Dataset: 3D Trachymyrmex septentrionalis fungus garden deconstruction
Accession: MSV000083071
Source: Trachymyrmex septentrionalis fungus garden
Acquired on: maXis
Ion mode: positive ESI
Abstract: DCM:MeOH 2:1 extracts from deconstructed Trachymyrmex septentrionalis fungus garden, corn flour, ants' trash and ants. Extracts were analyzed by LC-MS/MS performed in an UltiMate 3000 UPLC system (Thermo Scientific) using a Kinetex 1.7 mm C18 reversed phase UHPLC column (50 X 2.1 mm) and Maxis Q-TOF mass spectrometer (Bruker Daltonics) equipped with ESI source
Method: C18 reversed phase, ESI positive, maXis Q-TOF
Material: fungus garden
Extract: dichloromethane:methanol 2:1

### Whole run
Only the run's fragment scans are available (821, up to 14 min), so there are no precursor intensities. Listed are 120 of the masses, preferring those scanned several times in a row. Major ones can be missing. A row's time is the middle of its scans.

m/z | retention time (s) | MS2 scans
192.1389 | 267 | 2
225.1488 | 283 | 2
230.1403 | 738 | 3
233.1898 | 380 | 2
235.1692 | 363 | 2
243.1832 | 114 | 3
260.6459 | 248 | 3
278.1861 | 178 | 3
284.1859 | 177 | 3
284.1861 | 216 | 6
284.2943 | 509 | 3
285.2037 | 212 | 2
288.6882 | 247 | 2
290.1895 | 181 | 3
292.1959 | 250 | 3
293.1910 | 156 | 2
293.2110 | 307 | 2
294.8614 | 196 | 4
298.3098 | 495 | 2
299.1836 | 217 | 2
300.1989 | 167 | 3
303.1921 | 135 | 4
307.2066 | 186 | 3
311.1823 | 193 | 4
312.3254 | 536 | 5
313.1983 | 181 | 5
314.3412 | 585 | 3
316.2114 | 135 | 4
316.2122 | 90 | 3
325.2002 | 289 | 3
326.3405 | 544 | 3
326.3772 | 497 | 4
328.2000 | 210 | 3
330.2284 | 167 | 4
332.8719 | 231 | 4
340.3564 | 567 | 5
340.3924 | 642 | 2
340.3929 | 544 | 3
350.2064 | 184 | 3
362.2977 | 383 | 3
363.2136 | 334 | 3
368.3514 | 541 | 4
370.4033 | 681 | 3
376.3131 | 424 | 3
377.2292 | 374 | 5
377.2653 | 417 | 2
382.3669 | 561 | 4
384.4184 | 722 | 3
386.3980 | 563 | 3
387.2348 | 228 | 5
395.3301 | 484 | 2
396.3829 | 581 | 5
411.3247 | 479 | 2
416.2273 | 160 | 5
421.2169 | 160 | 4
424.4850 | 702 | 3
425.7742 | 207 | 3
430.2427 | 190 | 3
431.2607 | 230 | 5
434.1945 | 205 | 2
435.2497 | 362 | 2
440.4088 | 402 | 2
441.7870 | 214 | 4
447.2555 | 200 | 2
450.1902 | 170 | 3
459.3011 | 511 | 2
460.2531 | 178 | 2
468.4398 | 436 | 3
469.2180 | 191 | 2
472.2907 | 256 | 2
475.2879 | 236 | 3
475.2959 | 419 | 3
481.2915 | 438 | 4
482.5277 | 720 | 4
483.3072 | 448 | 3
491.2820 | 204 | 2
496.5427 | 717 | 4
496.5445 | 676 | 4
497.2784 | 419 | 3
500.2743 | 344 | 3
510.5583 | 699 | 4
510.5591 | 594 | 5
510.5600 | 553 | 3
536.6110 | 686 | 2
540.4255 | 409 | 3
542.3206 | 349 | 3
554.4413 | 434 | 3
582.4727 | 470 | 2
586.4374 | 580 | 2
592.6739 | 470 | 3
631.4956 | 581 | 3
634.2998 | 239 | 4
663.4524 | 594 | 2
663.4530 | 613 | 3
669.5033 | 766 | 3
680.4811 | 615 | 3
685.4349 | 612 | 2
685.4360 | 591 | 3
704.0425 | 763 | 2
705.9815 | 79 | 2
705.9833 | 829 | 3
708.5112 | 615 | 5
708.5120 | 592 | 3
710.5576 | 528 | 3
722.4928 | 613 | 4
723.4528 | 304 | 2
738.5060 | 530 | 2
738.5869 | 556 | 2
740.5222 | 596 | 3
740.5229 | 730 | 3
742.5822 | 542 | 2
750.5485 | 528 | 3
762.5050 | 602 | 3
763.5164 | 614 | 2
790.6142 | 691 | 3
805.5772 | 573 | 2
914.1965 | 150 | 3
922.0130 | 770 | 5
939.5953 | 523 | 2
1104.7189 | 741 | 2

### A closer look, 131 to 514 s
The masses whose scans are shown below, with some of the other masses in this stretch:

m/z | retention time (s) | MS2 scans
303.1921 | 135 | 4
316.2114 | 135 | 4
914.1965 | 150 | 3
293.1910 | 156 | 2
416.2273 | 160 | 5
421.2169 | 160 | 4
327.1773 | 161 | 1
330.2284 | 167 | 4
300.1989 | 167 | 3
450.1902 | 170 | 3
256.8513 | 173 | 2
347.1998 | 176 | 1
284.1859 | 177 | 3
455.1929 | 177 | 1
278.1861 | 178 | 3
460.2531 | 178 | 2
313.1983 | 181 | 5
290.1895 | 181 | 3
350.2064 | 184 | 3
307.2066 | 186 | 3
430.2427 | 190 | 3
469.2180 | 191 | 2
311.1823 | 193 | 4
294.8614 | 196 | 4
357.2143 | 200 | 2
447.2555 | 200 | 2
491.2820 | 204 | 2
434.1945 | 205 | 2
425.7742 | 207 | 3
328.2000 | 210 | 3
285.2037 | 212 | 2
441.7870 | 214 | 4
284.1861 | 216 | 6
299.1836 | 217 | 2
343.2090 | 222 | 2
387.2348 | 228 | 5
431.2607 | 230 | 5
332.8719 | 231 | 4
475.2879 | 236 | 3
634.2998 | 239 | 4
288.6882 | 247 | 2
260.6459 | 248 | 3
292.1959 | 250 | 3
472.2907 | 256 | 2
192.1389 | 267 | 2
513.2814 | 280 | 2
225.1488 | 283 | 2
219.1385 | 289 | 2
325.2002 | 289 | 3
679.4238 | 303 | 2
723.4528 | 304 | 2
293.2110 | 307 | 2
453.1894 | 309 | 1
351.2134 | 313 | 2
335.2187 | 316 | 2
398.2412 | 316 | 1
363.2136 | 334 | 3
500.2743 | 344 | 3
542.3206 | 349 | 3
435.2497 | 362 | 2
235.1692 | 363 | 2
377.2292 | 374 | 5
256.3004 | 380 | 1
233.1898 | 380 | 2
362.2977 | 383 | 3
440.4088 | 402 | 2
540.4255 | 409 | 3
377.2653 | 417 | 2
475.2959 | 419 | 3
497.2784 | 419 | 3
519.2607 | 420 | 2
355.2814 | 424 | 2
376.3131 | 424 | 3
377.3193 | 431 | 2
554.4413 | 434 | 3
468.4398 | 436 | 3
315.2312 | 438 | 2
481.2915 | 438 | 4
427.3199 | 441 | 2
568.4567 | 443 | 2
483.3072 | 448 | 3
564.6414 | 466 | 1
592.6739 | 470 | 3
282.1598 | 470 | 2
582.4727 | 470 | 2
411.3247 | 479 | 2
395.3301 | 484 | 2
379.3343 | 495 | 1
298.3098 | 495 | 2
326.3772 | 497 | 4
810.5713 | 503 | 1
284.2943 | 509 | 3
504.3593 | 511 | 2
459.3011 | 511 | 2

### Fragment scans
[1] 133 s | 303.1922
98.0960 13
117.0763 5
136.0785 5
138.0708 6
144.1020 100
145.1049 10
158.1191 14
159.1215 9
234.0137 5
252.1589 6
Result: C14H27N2O5+; most likely C14H26N2O5 as [M+H]+. No structure assigned.
Fragment ions:
  98.0960 = C6H12N+
  144.1020 = C7H14NO2+
  158.1191 = C8H16NO2+

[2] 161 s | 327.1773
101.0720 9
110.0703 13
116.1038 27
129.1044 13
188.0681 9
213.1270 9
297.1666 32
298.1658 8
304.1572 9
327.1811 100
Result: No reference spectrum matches. Formula: undetermined. By mass alone: 101.0720 C4H9N2O+.

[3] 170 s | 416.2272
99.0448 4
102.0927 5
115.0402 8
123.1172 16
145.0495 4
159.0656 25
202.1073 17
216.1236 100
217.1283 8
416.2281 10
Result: C20H34NO8+; most likely C20H33NO8 as [M+H]+. No structure assigned.
Fragment ions:
  102.0927 = C5H12NO+
  115.0402 = C5H7O3+
  123.1172 = C9H15+
  145.0495 = C6H9O4+
  159.0656 = C7H11O4+
  202.1073 = C9H16NO4+
  216.1236 = C10H18NO4+
  416.2281 = precursor
Possible structures for C20H33NO8 [M+H]+ (probability):
  COC(=O)CCC(=O)OCCN1C(C)(C)CC(OC(=O)CCC(=O)O)CC1(C)C (in silico), p=0.17
  other, p=0.83

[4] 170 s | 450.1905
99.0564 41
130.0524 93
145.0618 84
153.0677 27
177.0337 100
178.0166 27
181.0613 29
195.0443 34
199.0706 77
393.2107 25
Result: C18H32N3O8S+; most likely C18H31N3O8S as [M+H]+. No structure assigned. Class: Carboxylic acids and derivatives.
Fragment ions:
  99.0564 = C4H7N2O+
  130.0524 = C8H6N2+•
  145.0618 = C5H9N2O3+
  181.0613 = C8H9N2O3+

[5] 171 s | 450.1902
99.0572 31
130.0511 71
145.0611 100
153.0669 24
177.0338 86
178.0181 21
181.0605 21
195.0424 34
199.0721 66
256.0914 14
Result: C18H32N3O8S+; most likely C18H31N3O8S as [M+H]+. No structure assigned. Class: Carboxylic acids and derivatives.
Fragment ions:
  130.0511 = C5H8NO3+
  145.0611 = C5H9N2O3+
  153.0669 = C7H9N2O2+
  178.0181 = C5H8NO4S+
  181.0605 = C8H9N2O3+
  199.0721 = C8H11N2O4+

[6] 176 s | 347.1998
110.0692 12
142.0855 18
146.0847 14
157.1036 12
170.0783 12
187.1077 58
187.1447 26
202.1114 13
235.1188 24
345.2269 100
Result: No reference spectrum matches. Formula: undetermined.

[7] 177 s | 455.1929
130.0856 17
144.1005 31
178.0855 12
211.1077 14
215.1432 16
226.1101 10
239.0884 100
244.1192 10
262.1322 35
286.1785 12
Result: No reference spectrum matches. Formula: undetermined.

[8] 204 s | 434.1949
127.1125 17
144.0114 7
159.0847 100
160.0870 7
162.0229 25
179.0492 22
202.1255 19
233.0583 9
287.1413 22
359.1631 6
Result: C18H32N3O7S+; most likely C18H31N3O7S as [M+H]+. No structure assigned. Class: Carboxylic acids and derivatives.
Fragment ions:
  127.1125 = C8H15O+
  144.0114 = C5H6NO2S+
  159.0847 = C8H15OS+
  162.0229 = C5H8NO3S+
  202.1255 = C10H20NOS+
  233.0583 = C8H13N2O4S+
  287.1413 = C16H19N2O3+
  359.1631 = C16H27N2O5S+
Possible structures for C18H31N3O7S [M+H]+ (probability):
  CCCCCC(=O)CCSCC(NC(=O)CCC(N)C(=O)O)C(=O)NCC(=O)O (in silico), p=0.21
  other, p=0.79

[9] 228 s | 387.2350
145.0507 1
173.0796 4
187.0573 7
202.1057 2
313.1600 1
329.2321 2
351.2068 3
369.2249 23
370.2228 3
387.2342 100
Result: C18H36NaO7+; most likely C18H36O7 as [M+Na]+. No structure assigned.
Fragment ions:
  145.0507 = C6H9O4+
  173.0796 = C6H14NaO4+
  187.0573 = C6H12NaO5+
  369.2249 = C18H34NaO6+
  387.2342 = precursor

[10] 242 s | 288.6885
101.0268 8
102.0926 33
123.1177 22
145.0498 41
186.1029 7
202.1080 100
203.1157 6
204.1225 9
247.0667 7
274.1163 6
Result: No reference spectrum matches. Formula: undetermined.

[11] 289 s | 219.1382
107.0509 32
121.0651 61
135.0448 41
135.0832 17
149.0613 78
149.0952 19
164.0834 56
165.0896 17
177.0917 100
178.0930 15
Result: The ion is C14H19O2+.
Fragment ions:
  121.0651 = C8H9O+
  135.0448 = C8H7O2+
  149.0613 = C9H9O2+
  164.0834 = C10H12O2+•
  177.0917 = C11H13O2+

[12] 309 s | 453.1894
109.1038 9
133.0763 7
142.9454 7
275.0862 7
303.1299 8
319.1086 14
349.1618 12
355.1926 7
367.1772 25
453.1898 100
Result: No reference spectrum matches. Formula: undetermined. By mass alone: 133.0763 C8H9N2+.

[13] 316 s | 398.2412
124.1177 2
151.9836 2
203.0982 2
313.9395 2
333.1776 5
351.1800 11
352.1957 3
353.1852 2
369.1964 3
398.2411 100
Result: Ion formula probably C21H33N3NaO3+. Another ion of the same compound would help confirm this.

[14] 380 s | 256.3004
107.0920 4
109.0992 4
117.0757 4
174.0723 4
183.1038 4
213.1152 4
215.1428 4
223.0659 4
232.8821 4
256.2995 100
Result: Ion formula probably C17H38N+. This scan alone may not settle the call.

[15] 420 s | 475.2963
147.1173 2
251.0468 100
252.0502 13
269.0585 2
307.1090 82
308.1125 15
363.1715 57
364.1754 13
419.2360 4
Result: C28H44O4P+; most likely C28H43O4P as [M+H]+. No structure assigned. Class: Organic phosphoric acids and derivatives.
Fragment ions:
  251.0468 = C12H12O4P+
  307.1090 = C16H20O4P+
  363.1715 = C20H28O4P+

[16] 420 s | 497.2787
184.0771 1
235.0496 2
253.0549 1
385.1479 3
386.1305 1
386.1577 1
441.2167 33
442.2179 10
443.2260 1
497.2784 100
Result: Comes out with scan 15, and together they fit one molecule, C28H43O4P, as [M+H]+ there and [M+Na]+ here. From this scan alone: Tentatively Cc1c(C)c(S(=O)(=O)NC(N)=NCCCC(N)C(=O)OC(C)(C)C)c(C)c2c1OC(C)(C)CC2 (C24H40N4O5S, [M+H]+). This scan alone may not settle the call.
Fragment ions:
  441.2167 = C20H33N4O5S+
  497.2784 = precursor
Possible structures for C24H40N4O5S [M+H]+ (probability):
  Cc1c(C)c(S(=O)(=O)NC(N)=NCCCC(N)C(=O)OC(C)(C)C)c(C)c2c1OC(C)(C)CC2, p=0.54
  other, p=0.46

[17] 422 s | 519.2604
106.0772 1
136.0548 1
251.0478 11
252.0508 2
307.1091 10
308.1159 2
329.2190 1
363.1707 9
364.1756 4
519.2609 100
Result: Appears at about the same time as scan 16, and the two masses fit one molecule, C24H40N4O5S, as [M+H]+ there and [M+Na]+ here. That would make the ion C24H40N4NaO5S+.
Fragment ions:
  136.0548 = C3H10N3OS+
  519.2609 = precursor

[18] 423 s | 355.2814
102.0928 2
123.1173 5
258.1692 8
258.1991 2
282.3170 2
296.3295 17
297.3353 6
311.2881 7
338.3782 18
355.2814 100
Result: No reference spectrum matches. Formula: undetermined. By mass alone: 123.1173 C9H15+, 102.0928 C5H12NO+.

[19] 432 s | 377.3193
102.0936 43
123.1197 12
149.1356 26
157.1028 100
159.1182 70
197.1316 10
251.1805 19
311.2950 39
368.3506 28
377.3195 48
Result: Ion formula probably C28H41+. This scan alone may not settle the call.
Fragment ions:
  157.1028 = C12H13+
  159.1182 = C12H15+
  251.1805 = C19H23+
  377.3195 = precursor

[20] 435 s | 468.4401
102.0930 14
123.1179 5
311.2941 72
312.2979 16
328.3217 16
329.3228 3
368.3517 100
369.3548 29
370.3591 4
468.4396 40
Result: Tentatively CCCCCCCCCCCCCCCCCC(=O)OCCN1C(C)(C)CC(O)CC1(C)C or a related isomer (C29H57NO3, [M+H]+). Class: Fatty Acyls.
Fragment ions:
  123.1179 = C9H15+
  311.2941 = C20H39O2+
  328.3217 = C20H42NO2+
  368.3517 = C23H46NO2+
  468.4396 = precursor

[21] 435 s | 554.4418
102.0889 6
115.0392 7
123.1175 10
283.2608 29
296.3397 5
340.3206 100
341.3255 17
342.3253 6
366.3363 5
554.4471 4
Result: The ion is C32H60NO6+. Class: Fatty Acyls. This scan alone may not settle the call.
Fragment ions:
  115.0392 = C5H7O3+
  123.1175 = C9H15+
  340.3206 = C21H42NO2+
  366.3363 = C23H44NO2+
  554.4471 = precursor

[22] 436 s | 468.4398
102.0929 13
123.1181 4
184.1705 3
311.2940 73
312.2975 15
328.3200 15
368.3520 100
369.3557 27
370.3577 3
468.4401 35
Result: Tentatively CCCCCCCCCCCCCCCCCC(=O)OCCN1C(C)(C)CC(O)CC1(C)C or a related isomer (C29H57NO3, [M+H]+). Class: Fatty Acyls.
Fragment ions:
  311.2940 = C20H39O2+
  328.3200 = C20H42NO2+
  368.3520 = C23H46NO2+
  468.4401 = precursor

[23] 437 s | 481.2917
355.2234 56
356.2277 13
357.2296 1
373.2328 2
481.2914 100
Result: C28H42NaO5+; most likely C28H42O5 as [M+Na]+. No structure assigned. This scan alone may not settle the call.
Fragment ions:
  355.2234 = C21H32NaO3+
  481.2914 = precursor
Possible structures for C28H42O5 [M+Na]+ (probability):
  Chaxine B, CC(C)C(C)C=CC(C)C1CCC2C(=CC(=O)OC3(C)CCC(O)CC3=O)C(=O)CCC21C, p=0.29
  other, p=0.71

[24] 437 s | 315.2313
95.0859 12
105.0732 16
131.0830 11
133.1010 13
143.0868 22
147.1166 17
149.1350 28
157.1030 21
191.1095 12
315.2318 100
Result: Ion formula probably C21H31O2+.

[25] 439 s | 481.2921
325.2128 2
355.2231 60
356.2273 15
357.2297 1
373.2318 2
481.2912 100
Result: Ion formula probably C28H42NaO5+. This scan alone may not settle the call.

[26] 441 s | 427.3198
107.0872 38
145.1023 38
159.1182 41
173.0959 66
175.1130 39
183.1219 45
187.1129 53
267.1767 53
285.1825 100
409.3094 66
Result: Ion formula probably C28H43O3+.
Fragment ions:
  145.1023 = C11H13+
  159.1182 = C12H15+
  173.0959 = C12H13O+
  175.1130 = C12H15O+
  187.1129 = C13H15O+
  267.1767 = C19H23O+
  409.3094 = C28H41O2+

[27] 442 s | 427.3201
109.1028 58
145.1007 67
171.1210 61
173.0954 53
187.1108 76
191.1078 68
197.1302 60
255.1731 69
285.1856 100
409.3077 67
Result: Ion formula probably C28H43O3+. This scan alone may not settle the call.

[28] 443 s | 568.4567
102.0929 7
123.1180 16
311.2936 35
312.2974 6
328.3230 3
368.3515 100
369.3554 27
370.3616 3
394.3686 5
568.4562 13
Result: C33H62NO6+; most likely C33H61NO6 as [M+H]+. No structure assigned.
Fragment ions:
  123.1180 = C9H15+
  311.2936 = C20H39O2+
  368.3515 = C23H46NO2+
  394.3686 = C25H48NO2+
  568.4562 = precursor
Possible structures for C33H61NO6 [M+H]+ (probability):
  CCCCCCCCCCCCCCCCCC(=O)OCCN1C(C)(C)CC(OC(=O)CCC(=O)O)CC1(C)C (in silico), p=0.21
  other, p=0.79

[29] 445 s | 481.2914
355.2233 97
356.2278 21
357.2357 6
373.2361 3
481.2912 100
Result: C28H42NaO5+; most likely C28H42O5 as [M+Na]+. No structure assigned. Class: Prenol lipids. This scan alone may not settle the call.
Fragment ions:
  355.2233 = C21H32NaO3+
  481.2912 = precursor
Possible structures for C28H42O5 [M+Na]+ (probability):
  Chaxine B, CC(C)C(C)C=CC(C)C1CCC2C(=CC(=O)OC3(C)CCC(O)CC3=O)C(=O)CCC21C, p=0.29
  CC(C)C(C)C=CC(C)C1CCC2C(=CC(=O)OC3CCC(C)(O)C(=O)C3)C(=O)CCC21C, p=0.04
  other, p=0.67

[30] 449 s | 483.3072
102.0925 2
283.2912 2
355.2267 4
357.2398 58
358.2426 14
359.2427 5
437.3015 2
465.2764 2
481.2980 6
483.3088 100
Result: C28H44NaO5+; most likely C28H44O5 as [M+Na]+. No structure assigned. This scan alone may not settle the call.
Fragment ions:
  357.2398 = C21H34NaO3+
  437.3015 = C27H42NaO3+
  483.3088 = precursor

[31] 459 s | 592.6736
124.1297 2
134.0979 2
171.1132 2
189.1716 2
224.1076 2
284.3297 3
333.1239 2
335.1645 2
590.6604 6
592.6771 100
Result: The ion is C41H86N+. This scan alone may not settle the call.

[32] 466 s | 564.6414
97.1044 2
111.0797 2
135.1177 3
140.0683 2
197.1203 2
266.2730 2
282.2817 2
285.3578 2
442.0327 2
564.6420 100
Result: Ion formula probably C39H82N+. This scan alone may not settle the call.

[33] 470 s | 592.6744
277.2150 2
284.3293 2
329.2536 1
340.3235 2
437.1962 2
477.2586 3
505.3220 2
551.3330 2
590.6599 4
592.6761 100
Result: Ion formula probably C41H86N+.

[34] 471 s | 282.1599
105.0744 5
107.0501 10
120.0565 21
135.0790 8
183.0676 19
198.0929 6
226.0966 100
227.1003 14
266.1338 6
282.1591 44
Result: The ion is C17H20N3O+. This scan alone may not settle the call.

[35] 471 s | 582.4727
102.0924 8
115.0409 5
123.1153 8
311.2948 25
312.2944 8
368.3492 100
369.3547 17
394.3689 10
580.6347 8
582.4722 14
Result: Ion formula probably C34H64NO6+. This scan alone may not settle the call.

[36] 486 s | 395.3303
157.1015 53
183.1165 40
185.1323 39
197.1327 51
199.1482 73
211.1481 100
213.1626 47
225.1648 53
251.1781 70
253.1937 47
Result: The ion is C28H43O+. Class: Steroids and steroid derivatives.
Fragment ions:
  157.1015 = C12H13+
  183.1165 = C14H15+
  185.1323 = C14H17+
  197.1327 = C15H17+
  199.1482 = C15H19+
  211.1481 = C16H19+
  225.1648 = C17H21+
Possible structures (probability):
  Cerevisterol, CC(C)C(C)C=CC(C)C1CCC2C3=CC(O)C4(O)CC(O)CCC4(C)C3CCC21C as [M+H-2H2O]+, p=0.21
  ergosta-5,7,22,24(28)-tetraen-3beta-ol, C=C(C=CC(C)C1CCC2C3=CC=C4CC(O)CCC4(C)C3CCC21C)C(C)C as [M+H]+, p=0.14
  2beta,3beta,12alpha-trihydroxyergosta-7,22-diene, CC(C)C(C)C=CC(C)C1CCC2C3=CCC4CC(O)C(O)CC4(C)C3CC(O)C21C as [M+H-2H2O]+, p=0.06
  other, p=0.59

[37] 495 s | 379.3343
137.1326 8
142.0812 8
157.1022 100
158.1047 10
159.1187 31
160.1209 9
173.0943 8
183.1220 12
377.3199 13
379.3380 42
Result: Ion formula probably C28H43+. This scan alone may not settle the call.
Fragment ions:
  137.1326 = C10H17+
  157.1022 = C12H13+
  379.3380 = precursor

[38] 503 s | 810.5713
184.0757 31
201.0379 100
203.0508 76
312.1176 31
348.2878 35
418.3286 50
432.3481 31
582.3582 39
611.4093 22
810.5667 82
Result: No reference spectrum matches. Formula: undetermined.

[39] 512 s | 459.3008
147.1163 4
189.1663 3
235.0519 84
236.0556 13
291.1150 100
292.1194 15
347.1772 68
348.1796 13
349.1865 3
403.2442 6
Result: C28H44O3P+; most likely C28H43O3P as [M+H]+. No structure assigned. Class: Benzene and substituted derivatives.
Fragment ions:
  147.1163 = C11H15+
  235.0519 = C12H12O3P+
  291.1150 = C16H20O3P+
  347.1772 = C20H28O3P+
Possible structures for C28H43O3P [M+H]+ (probability):
  bis(2,4-ditert-butylphenyl) hydrogen phosphite, CC(C)(C)c1ccc(OP(O)Oc2ccc(C(C)(C)C)cc2C(C)(C)C)c(C(C)(C)C)c1, p=0.49
  bis(3,5-ditert-butylphenyl) hydrogen phosphite, CC(C)(C)c1cc(OP(O)Oc2cc(C(C)(C)C)cc(C(C)(C)C)c2)cc(C(C)(C)C)c1, p=0.03
  bis(3,4-ditert-butylphenyl) hydrogen phosphite, CC(C)(C)c1ccc(OP(O)Oc2ccc(C(C)(C)C)c(C(C)(C)C)c2)cc1C(C)(C)C, p=0.03
  other, p=0.45

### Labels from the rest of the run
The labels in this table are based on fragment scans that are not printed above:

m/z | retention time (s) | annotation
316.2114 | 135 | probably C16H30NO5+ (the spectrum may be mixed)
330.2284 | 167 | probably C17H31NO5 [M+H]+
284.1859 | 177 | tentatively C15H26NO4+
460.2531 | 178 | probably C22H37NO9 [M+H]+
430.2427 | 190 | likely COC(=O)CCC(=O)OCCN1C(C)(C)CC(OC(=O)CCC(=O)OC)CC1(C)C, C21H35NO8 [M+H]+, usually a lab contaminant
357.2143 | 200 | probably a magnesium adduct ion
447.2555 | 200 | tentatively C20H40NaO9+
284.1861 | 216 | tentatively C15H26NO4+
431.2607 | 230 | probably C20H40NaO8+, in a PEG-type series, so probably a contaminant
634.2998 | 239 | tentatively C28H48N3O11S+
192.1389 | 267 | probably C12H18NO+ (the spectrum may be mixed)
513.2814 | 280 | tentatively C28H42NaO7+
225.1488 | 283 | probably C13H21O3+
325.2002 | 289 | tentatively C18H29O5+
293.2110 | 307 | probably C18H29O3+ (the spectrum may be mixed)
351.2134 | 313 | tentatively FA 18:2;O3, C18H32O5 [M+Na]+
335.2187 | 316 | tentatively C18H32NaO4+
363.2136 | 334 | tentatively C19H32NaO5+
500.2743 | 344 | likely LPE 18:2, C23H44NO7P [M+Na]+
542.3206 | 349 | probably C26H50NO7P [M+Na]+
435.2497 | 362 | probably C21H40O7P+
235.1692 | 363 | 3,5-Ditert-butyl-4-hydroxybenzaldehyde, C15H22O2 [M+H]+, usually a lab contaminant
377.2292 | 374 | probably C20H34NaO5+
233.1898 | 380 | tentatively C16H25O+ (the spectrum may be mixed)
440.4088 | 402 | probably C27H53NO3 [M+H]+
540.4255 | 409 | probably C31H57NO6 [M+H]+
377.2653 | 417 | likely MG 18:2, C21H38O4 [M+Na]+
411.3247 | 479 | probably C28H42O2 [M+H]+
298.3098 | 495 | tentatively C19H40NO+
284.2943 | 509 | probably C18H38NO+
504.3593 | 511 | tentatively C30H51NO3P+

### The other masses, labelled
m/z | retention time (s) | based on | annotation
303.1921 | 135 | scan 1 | probably C14H26N2O5 [M+H]+
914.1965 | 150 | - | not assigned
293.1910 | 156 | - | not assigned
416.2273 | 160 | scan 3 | probably C20H33NO8 [M+H]+
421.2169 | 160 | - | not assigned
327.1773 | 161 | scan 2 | not assigned
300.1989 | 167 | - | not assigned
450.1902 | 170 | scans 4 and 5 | probably C18H31N3O8S [M+H]+
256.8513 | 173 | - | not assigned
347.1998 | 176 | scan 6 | not assigned
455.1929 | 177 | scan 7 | not assigned
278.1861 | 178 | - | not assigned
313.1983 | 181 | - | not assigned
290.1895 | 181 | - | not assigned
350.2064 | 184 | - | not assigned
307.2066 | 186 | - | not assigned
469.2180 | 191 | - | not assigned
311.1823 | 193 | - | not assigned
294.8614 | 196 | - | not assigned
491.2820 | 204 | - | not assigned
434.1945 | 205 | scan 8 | probably C18H31N3O7S [M+H]+
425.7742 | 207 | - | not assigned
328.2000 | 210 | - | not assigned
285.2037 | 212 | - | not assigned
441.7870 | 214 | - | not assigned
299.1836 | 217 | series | likely an ethoxylated polymer, in a series 44.026 Da apart in neutral mass
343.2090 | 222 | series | likely an ethoxylated polymer, in a series 44.026 Da apart in neutral mass
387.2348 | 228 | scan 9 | probably C18H36O7 [M+Na]+, in a PEG-type series, so probably a contaminant
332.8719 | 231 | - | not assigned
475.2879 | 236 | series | likely an ethoxylated polymer, in a series 44.026 Da apart in neutral mass
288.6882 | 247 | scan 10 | not assigned
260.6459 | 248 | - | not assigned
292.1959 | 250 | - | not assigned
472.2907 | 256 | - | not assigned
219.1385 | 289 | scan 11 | C14H19O2+
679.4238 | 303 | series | likely an ethoxylated polymer, in a series 44.026 Da apart in neutral mass
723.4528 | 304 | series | likely an ethoxylated polymer, in a series 44.026 Da apart in neutral mass
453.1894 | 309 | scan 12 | not assigned
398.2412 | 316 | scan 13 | tentatively C21H33N3NaO3+
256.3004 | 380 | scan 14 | tentatively C17H38N+
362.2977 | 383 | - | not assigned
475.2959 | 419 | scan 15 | probably C28H43O4P [M+H]+
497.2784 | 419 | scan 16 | tentatively Cc1c(C)c(S(=O)(=O)NC(N)=NCCCC(N)C(=O)OC(C)(C)C)c(C)c2c1OC(C)(C)CC2, C24H40N4O5S [M+H]+
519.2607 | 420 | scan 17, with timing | probably [M+Na]+ of the molecule that gives 497.2784 (C24H40N4O5S)
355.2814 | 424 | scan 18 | not assigned
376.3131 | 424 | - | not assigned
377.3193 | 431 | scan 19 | tentatively C28H41+
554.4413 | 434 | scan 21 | probably C32H60NO6+
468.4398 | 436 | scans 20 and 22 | tentatively CCCCCCCCCCCCCCCCCC(=O)OCCN1C(C)(C)CC(O)CC1(C)C or an isomer, C29H57NO3 [M+H]+, usually a lab contaminant
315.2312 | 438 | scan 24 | tentatively C21H31O2+
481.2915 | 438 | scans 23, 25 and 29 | probably C28H42O5 [M+Na]+
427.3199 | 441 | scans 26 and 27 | tentatively C28H43O3+
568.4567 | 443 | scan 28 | probably C33H61NO6 [M+H]+
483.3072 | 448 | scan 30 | probably C28H44O5 [M+Na]+
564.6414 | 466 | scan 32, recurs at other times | tentatively C39H82N+ (perhaps background, or a peak's tail)
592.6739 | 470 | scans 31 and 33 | probably C41H86N+
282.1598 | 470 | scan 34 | probably C17H20N3O+
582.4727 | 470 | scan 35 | tentatively C34H64NO6+
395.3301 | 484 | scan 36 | C28H43O+
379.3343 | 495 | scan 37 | tentatively C28H43+
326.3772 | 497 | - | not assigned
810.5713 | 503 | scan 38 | not assigned
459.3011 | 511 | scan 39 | probably C28H43O3P [M+H]+

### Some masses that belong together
- At 419 s, 2 masses probably come from one molecule, tentatively Cc1c(C)c(S(=O)(=O)NC(N)=NCCCC(N)C(=O)OC(C)(C)C)c(C)c2c1OC(C)(C)CC2 (C24H40N4O5S): 497.2784 [M+H]+ and 519.2607 [M+Na]+.